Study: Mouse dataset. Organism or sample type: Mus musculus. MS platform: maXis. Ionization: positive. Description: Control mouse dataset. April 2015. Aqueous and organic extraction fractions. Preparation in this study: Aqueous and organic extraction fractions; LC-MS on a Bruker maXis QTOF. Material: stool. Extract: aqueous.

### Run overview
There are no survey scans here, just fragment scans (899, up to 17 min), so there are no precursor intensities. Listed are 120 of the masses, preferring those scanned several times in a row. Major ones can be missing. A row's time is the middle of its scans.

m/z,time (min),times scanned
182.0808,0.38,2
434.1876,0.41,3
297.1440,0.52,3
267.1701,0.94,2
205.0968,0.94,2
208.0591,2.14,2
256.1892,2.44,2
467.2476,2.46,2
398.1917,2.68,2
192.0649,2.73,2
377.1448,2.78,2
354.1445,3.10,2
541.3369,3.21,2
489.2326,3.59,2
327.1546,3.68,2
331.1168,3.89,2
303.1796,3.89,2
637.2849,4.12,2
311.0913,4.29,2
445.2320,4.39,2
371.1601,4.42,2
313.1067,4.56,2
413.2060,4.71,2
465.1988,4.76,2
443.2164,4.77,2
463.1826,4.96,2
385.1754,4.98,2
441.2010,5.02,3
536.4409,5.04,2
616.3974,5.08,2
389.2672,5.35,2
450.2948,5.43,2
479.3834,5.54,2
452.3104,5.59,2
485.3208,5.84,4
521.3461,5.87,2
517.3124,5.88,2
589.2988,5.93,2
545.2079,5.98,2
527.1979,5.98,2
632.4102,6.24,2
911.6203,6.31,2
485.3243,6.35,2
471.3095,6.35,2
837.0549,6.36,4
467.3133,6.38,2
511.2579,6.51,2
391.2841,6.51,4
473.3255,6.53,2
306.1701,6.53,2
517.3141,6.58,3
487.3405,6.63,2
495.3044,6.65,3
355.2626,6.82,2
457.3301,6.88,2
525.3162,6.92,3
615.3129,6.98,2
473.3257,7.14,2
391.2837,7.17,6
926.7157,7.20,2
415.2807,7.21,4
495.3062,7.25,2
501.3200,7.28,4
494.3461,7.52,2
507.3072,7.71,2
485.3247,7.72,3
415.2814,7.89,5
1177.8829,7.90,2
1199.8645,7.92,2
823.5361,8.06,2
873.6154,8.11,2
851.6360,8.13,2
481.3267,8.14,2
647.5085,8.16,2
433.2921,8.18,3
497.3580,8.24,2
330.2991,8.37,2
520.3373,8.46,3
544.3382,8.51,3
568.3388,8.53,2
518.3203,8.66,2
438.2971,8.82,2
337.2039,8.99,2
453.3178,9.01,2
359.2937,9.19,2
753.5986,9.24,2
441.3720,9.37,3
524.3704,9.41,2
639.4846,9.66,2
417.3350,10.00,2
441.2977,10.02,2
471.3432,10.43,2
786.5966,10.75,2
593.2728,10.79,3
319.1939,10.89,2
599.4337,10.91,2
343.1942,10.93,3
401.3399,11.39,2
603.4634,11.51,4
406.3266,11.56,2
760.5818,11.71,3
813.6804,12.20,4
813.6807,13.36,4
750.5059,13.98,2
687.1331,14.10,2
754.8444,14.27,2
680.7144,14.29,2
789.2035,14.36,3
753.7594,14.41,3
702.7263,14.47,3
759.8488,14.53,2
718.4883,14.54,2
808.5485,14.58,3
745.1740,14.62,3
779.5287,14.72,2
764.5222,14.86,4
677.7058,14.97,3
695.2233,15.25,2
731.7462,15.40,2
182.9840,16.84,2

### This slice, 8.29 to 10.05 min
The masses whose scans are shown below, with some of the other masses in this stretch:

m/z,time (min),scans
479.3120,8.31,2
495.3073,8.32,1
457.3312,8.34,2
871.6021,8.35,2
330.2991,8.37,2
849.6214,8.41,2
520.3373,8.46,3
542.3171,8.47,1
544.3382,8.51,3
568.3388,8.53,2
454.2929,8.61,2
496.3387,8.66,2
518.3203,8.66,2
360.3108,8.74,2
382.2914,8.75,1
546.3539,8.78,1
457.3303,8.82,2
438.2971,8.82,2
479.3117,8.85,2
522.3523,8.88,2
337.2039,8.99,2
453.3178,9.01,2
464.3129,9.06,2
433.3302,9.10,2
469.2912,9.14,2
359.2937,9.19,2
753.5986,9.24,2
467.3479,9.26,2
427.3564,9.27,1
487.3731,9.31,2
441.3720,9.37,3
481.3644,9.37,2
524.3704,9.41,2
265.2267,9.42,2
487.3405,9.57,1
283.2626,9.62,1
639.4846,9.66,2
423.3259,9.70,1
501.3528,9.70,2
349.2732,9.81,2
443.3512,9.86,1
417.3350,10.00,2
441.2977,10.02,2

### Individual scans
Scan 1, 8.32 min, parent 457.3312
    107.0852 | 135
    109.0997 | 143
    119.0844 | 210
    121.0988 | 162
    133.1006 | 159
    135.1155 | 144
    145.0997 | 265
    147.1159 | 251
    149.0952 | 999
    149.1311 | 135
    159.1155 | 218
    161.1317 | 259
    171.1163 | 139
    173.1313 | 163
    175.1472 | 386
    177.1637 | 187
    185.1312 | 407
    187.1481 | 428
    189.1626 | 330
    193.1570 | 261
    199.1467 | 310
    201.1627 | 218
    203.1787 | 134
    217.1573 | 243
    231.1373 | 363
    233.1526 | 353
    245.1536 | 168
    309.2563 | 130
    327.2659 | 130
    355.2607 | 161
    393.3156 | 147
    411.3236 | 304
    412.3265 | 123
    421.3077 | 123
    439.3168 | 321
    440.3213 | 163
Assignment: Ion formula C29H45O4+; adduct and structure open.
Peaks: 107.0852 = C8H11+ | 109.0997 = C8H13+ | 119.0844 = C9H11+ | 133.1006 = C10H13+ | 135.1155 = C10H15+ | 145.0997 = C11H13+ | 147.1159 = C11H15+ | 149.0952 = C10H13O+ | 149.1311 = C11H17+ | 159.1155 = C12H15+ | 161.1317 = C12H17+ | 171.1163 = C13H15+ | 173.1313 = C13H17+ | 175.1472 = C13H19+ | 177.1637 = C13H21+ | 185.1312 = C14H17+ | 187.1481 = C14H19+ | 189.1626 = C14H21+ | 193.1570 = C13H21O+ | 199.1467 = C15H19+ | 201.1627 = C15H21+ | 203.1787 = C15H23+ | 217.1573 = C15H21O+ | 231.1373 = C15H19O2+ | 233.1526 = C15H21O2+ | 245.1536 = C16H21O2+ | 309.2563 = C23H33+ | 327.2659 = C23H35O+ | 355.2607 = C24H35O2+ | 393.3156 = C28H41O+ (CH2O2 + H2O lost) | 411.3236 = C28H43O2+ (CH2O2 lost) | 421.3077 = C29H41O2+ (2 H2O lost) | 439.3168 = C29H43O3+ (H2O lost)

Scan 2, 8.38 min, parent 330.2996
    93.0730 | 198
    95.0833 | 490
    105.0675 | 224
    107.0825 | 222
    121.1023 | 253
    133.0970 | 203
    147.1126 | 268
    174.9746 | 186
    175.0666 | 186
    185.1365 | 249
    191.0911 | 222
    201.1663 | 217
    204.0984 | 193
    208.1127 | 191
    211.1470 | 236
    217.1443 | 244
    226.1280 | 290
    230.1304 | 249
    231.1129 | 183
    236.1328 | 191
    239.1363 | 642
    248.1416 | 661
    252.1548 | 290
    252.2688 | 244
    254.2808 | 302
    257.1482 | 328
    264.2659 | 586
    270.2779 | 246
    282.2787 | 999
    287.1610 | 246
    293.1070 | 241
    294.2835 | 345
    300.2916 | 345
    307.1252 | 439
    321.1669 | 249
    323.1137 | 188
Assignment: Ion formula probably C19H40NO3+. Much of the strong signal is not assigned to this ion.

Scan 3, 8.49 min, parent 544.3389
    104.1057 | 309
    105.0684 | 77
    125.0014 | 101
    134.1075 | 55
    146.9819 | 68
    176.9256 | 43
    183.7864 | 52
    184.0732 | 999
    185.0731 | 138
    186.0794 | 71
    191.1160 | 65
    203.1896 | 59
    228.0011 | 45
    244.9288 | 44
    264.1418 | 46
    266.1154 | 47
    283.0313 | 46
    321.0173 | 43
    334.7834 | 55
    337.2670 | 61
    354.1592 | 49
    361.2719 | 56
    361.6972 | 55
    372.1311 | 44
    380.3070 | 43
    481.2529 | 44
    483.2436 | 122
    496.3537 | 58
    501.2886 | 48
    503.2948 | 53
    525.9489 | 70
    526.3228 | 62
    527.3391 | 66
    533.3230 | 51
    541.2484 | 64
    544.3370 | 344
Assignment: C28H51NO7P+; most likely C28H50NO7P as [M+H]+. No structure assigned. Likely class: Glycerophospholipids.
Peaks: 104.1057 = C5H14NO+ | 105.0684 = C8H9+ | 184.0732 = C5H15NO4P+ | 361.2719 = C23H37O3+ | 526.3228 = C28H49NO6P+ (H2O lost) | 544.3370 = precursor

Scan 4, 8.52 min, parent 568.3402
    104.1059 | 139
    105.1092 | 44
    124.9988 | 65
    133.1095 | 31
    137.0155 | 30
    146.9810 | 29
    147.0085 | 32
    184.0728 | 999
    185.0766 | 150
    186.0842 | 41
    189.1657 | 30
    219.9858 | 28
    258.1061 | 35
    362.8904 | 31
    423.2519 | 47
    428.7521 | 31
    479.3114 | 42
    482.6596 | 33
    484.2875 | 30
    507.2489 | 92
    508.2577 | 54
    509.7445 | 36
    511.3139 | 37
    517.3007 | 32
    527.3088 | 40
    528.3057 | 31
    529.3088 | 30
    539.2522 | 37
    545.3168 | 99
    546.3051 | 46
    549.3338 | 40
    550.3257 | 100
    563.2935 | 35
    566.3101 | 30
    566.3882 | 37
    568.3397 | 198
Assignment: Likely the lipid LPC 22:6 (C30H50NO7P, [M+H]+).
Peaks: 104.1059 = C5H14NO+ | 124.9988 = C2H6O4P+ | 184.0728 = C5H15NO4P+ | 423.2519 = C27H35O4+ | 479.3114 = C24H48O7P+ (C6H3N lost) | 527.3088 = C28H48O7P+ (C2H3N lost) | 550.3257 = C30H49NO6P+ (H2O lost) | 568.3397 = precursor

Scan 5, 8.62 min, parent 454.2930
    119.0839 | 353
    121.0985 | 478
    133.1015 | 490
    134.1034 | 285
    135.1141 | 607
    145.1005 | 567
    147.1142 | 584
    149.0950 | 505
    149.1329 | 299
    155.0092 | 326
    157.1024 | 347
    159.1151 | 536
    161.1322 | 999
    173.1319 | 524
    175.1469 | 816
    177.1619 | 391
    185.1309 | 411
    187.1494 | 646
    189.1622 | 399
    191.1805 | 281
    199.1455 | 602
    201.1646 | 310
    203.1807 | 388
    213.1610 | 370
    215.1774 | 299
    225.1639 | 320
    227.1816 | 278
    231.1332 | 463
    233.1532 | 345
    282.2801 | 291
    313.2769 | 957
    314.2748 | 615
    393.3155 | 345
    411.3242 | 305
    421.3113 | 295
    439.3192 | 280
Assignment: A weak lead: LPE 16:0, C21H44NO7P, [M+H]+.
Peaks: 119.0839 = C9H11+ | 133.1015 = C10H13+ | 145.1005 = C11H13+ | 149.0950 = C10H13O+ | 149.1329 = C11H17+ | 155.0092 = C3H8O5P+ | 159.1151 = C12H15+ | 161.1322 = C12H17+ | 173.1319 = C13H17+ | 175.1469 = C13H19+ | 177.1619 = C13H21+ | 185.1309 = C14H17+ | 189.1622 = C14H21+ | 199.1455 = C15H19+ | 213.1610 = C16H21+ | 215.1774 = C16H23+ | 225.1639 = C17H21+ | 233.1532 = C15H21O2+

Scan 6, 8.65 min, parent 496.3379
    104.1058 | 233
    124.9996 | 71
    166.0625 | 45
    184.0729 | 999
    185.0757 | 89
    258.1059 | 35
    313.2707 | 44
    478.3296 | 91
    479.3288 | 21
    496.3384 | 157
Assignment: lysophosphatidylcholine; LPC 16:0; C24H50NO7P; [M+H]+.
Peaks: 104.1058 = C5H14NO+ | 124.9996 = C2H6O4P+ | 166.0625 = C5H13NO3P+ | 184.0729 = C5H15NO4P+ | 313.2707 = C19H37O3+ | 478.3296 = C24H49NO6P+ (H2O lost) | 496.3384 = precursor

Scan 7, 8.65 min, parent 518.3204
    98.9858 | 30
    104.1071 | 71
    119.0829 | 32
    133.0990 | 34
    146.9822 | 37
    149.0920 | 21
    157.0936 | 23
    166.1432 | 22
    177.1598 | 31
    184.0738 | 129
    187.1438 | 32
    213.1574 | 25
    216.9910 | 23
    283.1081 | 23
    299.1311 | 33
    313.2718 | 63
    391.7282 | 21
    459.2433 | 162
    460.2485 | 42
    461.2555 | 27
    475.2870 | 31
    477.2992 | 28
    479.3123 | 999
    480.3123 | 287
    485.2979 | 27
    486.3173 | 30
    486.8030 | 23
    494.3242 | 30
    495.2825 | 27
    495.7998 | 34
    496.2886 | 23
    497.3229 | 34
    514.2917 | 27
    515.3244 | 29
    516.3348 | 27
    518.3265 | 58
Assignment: Elutes with scan 6, and the two masses fit one molecule, C24H50NO7P, as [M+H]+ there and [M+Na]+ here. Likely the lipid LPC 16:0 (C24H50NO7P, [M+Na]+).
Peaks: 104.1071 = C5H14NO+ | 313.2718 = C19H37O3+ | 459.2433 = C21H41NaO7P+ (C3H9N lost) | 479.3123 = C24H48O7P+ (H2NNa lost)

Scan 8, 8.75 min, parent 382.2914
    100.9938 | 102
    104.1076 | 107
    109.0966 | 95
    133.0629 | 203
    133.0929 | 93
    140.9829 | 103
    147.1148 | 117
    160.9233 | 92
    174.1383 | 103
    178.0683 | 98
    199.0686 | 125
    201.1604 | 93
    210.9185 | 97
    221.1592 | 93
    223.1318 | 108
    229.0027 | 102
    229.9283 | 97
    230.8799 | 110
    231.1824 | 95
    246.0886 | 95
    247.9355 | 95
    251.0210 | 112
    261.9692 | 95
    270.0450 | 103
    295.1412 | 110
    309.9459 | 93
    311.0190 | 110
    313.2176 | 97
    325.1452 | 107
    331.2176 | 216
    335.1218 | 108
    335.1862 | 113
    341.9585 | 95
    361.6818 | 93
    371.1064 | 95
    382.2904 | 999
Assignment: Ion formula C20H41NNaO4+; adduct and structure open. This ion alone may not settle the call.

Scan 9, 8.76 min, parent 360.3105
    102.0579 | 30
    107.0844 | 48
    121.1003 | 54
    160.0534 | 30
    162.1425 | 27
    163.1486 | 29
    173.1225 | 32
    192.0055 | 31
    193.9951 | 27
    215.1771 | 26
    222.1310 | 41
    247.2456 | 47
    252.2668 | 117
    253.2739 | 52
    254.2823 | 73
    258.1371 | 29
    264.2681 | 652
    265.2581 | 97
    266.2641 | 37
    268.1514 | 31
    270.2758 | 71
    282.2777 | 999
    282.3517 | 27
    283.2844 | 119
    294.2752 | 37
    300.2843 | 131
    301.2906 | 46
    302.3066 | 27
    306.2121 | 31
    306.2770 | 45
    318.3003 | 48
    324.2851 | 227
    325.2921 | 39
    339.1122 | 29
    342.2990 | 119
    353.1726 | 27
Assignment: A weak lead: Cer 20:0;O3, C20H41NO4, [M+H]+.
Peaks: 107.0844 = C8H11+ | 121.1003 = C9H13+ | 252.2668 = C17H34N+ | 254.2823 = C17H36N+ | 264.2681 = C18H34N+ | 270.2758 = C17H36NO+ (C3H6O3 lost) | 282.2777 = C18H36NO+ (C2H6O3 lost) | 306.2770 = C20H36NO+ (3 H2O lost) | 318.3003 = C18H40NO3+ (C2H2O lost) | 342.2990 = C20H40NO3+ (H2O lost)

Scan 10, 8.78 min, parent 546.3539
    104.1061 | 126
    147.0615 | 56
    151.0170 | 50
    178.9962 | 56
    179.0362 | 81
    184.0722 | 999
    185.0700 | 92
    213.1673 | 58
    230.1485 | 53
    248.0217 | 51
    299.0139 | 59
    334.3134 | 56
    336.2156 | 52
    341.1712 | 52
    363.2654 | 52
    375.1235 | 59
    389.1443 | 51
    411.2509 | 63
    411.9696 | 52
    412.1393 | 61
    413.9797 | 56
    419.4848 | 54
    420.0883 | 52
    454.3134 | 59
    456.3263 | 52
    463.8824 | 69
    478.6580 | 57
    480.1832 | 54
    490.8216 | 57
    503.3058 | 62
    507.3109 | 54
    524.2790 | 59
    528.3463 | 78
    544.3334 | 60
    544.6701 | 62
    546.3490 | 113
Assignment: [M+H]+ of LPC 20:3, C28H52NO7P (rule-based lipid annotation). The chain is known only by its carbons and double bonds.
Peaks: 104.1061 = C5H14NO+ | 184.0722 = C5H15NO4P+ | 336.2156 = C19H30NO4+ | 341.1712 = C14H30O7P+ | 528.3463 = C28H51NO6P+ (H2O lost) | 546.3490 = precursor

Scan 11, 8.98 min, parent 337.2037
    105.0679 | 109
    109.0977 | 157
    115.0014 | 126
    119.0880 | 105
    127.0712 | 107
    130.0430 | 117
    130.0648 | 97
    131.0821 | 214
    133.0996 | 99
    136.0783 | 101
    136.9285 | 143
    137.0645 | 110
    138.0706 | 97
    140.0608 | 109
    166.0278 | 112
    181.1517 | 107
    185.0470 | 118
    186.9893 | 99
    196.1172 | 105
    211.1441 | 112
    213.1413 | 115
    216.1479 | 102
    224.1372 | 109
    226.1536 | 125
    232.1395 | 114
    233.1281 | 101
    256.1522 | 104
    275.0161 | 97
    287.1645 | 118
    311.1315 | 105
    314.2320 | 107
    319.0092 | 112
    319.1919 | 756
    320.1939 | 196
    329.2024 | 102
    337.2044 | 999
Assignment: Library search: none. Formula: undetermined. Neutral losses: H2O to 319.1919. Low-mass fragments fit 130.0648 C9H8N+, 115.0014 C4H3O4+.

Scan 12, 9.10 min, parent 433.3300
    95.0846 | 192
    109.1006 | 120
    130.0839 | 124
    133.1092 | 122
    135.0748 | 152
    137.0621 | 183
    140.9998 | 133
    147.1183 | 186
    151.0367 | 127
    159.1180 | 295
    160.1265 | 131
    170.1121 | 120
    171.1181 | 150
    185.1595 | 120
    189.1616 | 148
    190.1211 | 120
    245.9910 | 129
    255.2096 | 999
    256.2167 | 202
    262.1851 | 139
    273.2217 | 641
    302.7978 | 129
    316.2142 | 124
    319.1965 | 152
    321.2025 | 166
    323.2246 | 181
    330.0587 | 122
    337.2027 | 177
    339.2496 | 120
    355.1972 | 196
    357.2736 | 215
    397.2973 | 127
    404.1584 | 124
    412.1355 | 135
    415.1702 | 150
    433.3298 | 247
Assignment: Ion formula C27H45O4+; adduct and structure open.

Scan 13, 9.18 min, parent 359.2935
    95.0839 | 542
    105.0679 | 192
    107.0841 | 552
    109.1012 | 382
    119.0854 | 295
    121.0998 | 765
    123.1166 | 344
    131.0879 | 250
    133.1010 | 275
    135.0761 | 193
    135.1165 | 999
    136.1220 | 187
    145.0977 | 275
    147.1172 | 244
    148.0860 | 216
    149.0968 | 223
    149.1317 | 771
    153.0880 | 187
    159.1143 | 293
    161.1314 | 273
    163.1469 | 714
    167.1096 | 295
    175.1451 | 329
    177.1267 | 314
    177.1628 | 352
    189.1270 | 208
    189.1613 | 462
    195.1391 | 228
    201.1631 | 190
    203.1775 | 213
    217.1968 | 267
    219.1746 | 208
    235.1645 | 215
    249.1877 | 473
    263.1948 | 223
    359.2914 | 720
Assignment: Ion formula C24H39O2+; adduct and structure open. Likely class: Steroids and steroid derivatives.
Peaks: 95.0839 = C7H11+ | 107.0841 = C8H11+ | 109.1012 = C8H13+ | 119.0854 = C9H11+ | 121.0998 = C9H13+ | 123.1166 = C9H15+ | 133.1010 = C10H13+ | 135.1165 = C10H15+ | 147.1172 = C11H15+ | 149.1317 = C11H17+ | 161.1314 = C12H17+ | 163.1469 = C12H19+ | 177.1267 = C12H17O+ | 177.1628 = C13H21+ | 189.1270 = C13H17O+ | 189.1613 = C14H21+ | 201.1631 = C15H21+ | 203.1775 = C15H23+ | 219.1746 = C15H23O+ | 359.2914 = precursor

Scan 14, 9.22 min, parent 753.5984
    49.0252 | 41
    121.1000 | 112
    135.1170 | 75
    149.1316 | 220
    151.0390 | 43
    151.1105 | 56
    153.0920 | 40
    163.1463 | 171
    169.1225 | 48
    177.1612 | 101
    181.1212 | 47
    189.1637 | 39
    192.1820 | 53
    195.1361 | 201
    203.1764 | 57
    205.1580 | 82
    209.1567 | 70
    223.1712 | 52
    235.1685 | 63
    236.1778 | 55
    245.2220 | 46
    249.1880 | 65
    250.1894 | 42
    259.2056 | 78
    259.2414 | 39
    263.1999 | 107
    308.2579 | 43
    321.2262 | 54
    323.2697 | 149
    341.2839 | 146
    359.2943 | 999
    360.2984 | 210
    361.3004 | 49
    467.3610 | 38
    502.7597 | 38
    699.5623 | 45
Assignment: Ion formula C48H81O6+; adduct and structure open. Likely class: Steroids and steroid derivatives.
Peaks: 121.1000 = C9H13+ | 135.1170 = C10H15+ | 149.1316 = C11H17+ | 151.0390 = C8H7O3+ | 151.1105 = C10H15O+ | 163.1463 = C12H19+ | 169.1225 = C10H17O2+ | 181.1212 = C11H17O2+ | 195.1361 = C12H19O2+ | 205.1580 = C14H21O+ | 235.1685 = C15H23O2+ | 259.2056 = C18H27O+ | 263.1999 = C17H27O2+ | 321.2262 = C16H33O6+ | 323.2697 = C24H35+ | 341.2839 = C24H37O+ | 359.2943 = C24H39O2+ | 699.5623 = C48H75O3+ (3 H2O lost)

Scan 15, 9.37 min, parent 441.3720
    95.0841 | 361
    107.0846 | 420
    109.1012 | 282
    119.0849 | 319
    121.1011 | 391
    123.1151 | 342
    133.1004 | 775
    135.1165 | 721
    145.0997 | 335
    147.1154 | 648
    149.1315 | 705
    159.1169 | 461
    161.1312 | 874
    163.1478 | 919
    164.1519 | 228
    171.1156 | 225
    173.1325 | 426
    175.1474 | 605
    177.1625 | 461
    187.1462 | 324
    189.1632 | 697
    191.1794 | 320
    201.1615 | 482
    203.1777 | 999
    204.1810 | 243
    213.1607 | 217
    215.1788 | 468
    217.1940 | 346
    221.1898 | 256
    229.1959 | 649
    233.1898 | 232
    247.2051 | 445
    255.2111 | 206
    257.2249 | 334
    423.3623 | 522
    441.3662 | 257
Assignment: Putatively Soyaspongenol C (C30H48O2, [M+H]+): C1(C)(C)C=CC2(C)CCC3(C)C(=CCC4C5(C)CCC(O)C(C)(CO)C5CCC43C)C2C1. (Prenol lipids).
Peaks: 95.0841 = C7H11+ | 107.0846 = C8H11+ | 109.1012 = C8H13+ | 119.0849 = C9H11+ | 121.1011 = C9H13+ | 123.1151 = C9H15+ | 133.1004 = C10H13+ | 135.1165 = C10H15+ | 145.0997 = C11H13+ | 147.1154 = C11H15+ | 149.1315 = C11H17+ | 159.1169 = C12H15+ | 161.1312 = C12H17+ | 163.1478 = C12H19+ | 173.1325 = C13H17+ | 175.1474 = C13H19+ | 177.1625 = C13H21+ | 187.1462 = C14H19+ | 189.1632 = C14H21+ | 191.1794 = C14H23+ | 201.1615 = C15H21+ | 203.1777 = C15H23+ | 215.1788 = C16H23+ | 217.1940 = C16H25+ | 221.1898 = C15H25O+ | 233.1898 = C16H25O+ | 247.2051 = C17H27O+ | 255.2111 = C19H27+ | 257.2249 = C19H29+ | 423.3623 = C30H47O+ (H2O lost) | 441.3662 = precursor

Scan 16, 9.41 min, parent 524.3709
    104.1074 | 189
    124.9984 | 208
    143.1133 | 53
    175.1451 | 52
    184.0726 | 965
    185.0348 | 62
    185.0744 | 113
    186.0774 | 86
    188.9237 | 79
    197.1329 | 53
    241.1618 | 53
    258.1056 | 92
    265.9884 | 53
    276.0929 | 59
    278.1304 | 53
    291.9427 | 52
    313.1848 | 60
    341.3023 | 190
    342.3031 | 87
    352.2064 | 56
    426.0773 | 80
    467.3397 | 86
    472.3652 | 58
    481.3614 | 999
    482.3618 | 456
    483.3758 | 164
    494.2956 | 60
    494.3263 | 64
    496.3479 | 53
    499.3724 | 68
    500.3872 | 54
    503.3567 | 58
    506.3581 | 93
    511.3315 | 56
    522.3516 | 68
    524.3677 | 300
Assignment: LPC 18:0, C26H54NO7P, [M+H]+; lysophosphatidylcholine by its class-specific fragments.
Peaks: 104.1074 = C5H14NO+ | 124.9984 = C2H6O4P+ | 184.0726 = C5H15NO4P+ | 185.0348 = C8H10O3P+ | 197.1329 = C15H17+ | 341.3023 = C21H41O3+ | 481.3614 = C25H54O6P+ (HNCO lost) | 506.3581 = C26H53NO6P+ (H2O lost) | 524.3677 = precursor

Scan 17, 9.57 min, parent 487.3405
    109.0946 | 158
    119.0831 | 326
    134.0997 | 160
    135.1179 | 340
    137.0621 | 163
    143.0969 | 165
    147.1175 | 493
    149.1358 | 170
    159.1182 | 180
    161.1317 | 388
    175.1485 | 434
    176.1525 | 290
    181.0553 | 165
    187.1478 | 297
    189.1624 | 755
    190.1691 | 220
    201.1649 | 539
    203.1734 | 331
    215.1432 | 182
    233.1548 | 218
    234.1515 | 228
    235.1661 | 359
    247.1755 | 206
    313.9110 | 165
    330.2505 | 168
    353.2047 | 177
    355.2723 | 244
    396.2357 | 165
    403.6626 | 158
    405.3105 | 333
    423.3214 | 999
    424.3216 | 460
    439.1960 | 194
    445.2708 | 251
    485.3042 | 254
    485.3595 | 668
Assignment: Ion formula C30H47O5+; adduct and structure open.

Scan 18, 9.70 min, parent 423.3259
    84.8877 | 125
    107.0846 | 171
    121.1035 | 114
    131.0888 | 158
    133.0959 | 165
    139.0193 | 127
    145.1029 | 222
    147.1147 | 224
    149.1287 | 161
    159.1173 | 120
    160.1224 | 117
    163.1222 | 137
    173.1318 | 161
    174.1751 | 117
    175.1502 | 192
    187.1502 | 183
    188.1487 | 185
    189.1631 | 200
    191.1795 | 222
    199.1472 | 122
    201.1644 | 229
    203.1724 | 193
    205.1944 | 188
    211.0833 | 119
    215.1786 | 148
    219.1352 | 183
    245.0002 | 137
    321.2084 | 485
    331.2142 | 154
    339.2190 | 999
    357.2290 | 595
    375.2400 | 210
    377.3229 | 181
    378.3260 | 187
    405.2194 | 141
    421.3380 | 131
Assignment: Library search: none. Formula: undetermined. Low-mass fragments fit 173.1318 C13H17+, 133.0959 C5H13N2O2+, 107.0846 C8H11+.

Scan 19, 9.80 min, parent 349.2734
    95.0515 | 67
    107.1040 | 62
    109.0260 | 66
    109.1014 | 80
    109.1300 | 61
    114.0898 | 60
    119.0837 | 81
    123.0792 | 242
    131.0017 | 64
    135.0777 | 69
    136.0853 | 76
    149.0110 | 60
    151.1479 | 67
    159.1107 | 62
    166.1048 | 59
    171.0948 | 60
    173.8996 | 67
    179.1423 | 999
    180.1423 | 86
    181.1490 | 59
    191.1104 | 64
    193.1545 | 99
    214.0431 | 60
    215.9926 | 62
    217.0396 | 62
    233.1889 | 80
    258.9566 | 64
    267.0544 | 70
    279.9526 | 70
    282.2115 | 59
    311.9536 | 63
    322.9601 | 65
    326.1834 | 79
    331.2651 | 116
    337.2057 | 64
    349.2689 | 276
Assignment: Ion formula C22H37O3+; adduct and structure open.
Peaks: 109.1014 = C8H13+ | 119.0837 = C9H11+ | 123.0792 = C8H11O+ | 151.1479 = C11H19+ | 179.1423 = C12H19O+ | 233.1889 = C16H25O+ | 349.2689 = precursor
Ranked candidates for C22H36O3 [M+H]+: 12,15-Epoxy-13,14-dimethyleicosa-10,12,14-trienoic acid, CCCCCc1oc(C=CCCCCCCCCC(=O)O)c(C)c1C (0.07) | CCCC=Cc1oc(CCCCCCCCCCC(=O)O)c(C)c1C (0.07) | something else (0.86)

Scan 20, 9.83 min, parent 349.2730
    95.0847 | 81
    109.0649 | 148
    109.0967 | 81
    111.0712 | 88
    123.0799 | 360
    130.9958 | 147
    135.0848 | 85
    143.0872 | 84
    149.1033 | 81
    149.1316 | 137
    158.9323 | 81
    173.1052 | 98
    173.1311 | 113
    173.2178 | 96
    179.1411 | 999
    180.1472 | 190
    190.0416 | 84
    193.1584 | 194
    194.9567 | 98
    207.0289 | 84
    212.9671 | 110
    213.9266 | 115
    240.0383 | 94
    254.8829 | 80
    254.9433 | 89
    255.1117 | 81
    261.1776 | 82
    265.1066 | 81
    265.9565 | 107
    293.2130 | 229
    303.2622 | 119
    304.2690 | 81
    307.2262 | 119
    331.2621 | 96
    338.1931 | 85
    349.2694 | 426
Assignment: Ion formula C22H37O3+; adduct and structure open.
Peaks: 95.0847 = C7H11+ | 109.0649 = C7H9O+ | 123.0799 = C8H11O+ | 149.1316 = C11H17+ | 173.1311 = C13H17+ | 179.1411 = C12H19O+ | 193.1584 = C13H21O+ | 307.2262 = C19H31O3+ (C3H6 lost) | 331.2621 = C22H35O2+ (H2O lost) | 349.2694 = precursor
Ranked candidates for C22H36O3 [M+H]+: 12,15-Epoxy-13,14-dimethyleicosa-10,12,14-trienoic acid, CCCCCc1oc(C=CCCCCCCCCC(=O)O)c(C)c1C (0.14) | CCCC=Cc1oc(CCCCCCCCCCC(=O)O)c(C)c1C (0.10) | something else (0.76)

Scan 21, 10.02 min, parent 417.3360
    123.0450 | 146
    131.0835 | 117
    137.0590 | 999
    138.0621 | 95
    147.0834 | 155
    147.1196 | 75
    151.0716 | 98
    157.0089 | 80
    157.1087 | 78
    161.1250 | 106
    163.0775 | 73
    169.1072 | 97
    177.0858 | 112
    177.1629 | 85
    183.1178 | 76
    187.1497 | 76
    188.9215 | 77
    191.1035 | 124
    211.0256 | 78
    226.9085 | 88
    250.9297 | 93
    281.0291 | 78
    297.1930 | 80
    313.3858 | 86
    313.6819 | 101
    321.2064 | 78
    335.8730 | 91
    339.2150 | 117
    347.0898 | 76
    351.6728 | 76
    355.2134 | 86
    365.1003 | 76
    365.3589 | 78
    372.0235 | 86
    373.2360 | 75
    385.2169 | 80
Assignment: Ion formula C27H45O3+; adduct and structure open.
Peaks: 137.0590 = C8H9O2+ | 177.1629 = C13H21+

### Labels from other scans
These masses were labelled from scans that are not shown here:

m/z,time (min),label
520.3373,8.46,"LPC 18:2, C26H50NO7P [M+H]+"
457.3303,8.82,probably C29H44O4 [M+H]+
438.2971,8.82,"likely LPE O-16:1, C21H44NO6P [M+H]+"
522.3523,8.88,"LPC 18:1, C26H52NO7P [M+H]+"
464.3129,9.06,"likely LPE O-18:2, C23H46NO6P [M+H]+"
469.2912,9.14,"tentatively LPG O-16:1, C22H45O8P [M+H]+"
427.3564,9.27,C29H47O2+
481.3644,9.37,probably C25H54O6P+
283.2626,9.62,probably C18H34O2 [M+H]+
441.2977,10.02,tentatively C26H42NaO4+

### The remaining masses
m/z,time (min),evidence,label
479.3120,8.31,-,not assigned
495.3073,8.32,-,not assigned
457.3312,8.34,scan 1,C29H45O4+
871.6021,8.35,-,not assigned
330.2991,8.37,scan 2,tentatively C19H40NO3+ (the spectrum may be mixed)
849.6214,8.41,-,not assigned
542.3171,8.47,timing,probably [M+Na]+ of the molecule that gives 520.3373 (LPC 18:2)
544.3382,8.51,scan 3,probably C28H50NO7P [M+H]+
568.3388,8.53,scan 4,"likely LPC 22:6, C30H50NO7P [M+H]+"
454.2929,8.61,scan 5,"tentatively LPE 16:0, C21H44NO7P [M+H]+"
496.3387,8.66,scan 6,"LPC 16:0, C24H50NO7P [M+H]+"
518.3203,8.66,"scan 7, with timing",probably [M+Na]+ of the molecule that gives 496.3387 (LPC 16:0)
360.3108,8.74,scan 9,"tentatively Cer 20:0;O3, C20H41NO4 [M+H]+"
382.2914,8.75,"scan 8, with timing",probably [M+Na]+ of the molecule that gives 360.3108 (tentatively Cer 20:0;O3)
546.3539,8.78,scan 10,"LPC 20:3, C28H52NO7P [M+H]+"
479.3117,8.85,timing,probably [M+Na]+ of the molecule that gives 457.3303 (C29H44O4)
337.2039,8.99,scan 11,not assigned
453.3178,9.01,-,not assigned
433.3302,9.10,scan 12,probably C27H45O4+
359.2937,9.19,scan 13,C24H39O2+
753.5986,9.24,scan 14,C48H81O6+
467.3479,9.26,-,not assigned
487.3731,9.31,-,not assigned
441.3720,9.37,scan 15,"putatively Soyaspongenol C, C30H48O2 [M+H]+"
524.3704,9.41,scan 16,"LPC 18:0, C26H54NO7P [M+H]+"
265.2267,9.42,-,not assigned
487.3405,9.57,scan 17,probably C30H47O5+
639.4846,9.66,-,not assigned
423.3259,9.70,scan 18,not assigned
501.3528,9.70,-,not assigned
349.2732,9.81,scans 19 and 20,C22H37O3+
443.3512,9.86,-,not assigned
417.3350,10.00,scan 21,C27H45O3+

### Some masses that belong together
- At 8.46 min, 2 masses probably come from one molecule, LPC 18:2 (C26H50NO7P): 520.3373 [M+H]+ and 542.3171 [M+Na]+.
- At 8.66 min, 2 masses probably come from one molecule, LPC 16:0 (C24H50NO7P): 496.3387 [M+H]+ and 518.3203 [M+Na]+.
- At 8.74 min, 2 masses probably come from one molecule, tentatively Cer 20:0;O3 (C20H41NO4): 360.3108 [M+H]+ and 382.2914 [M+Na]+.
- At 8.82 min, 2 masses probably come from one molecule, C29H44O4: 457.3303 [M+H]+ and 479.3117 [M+Na]+.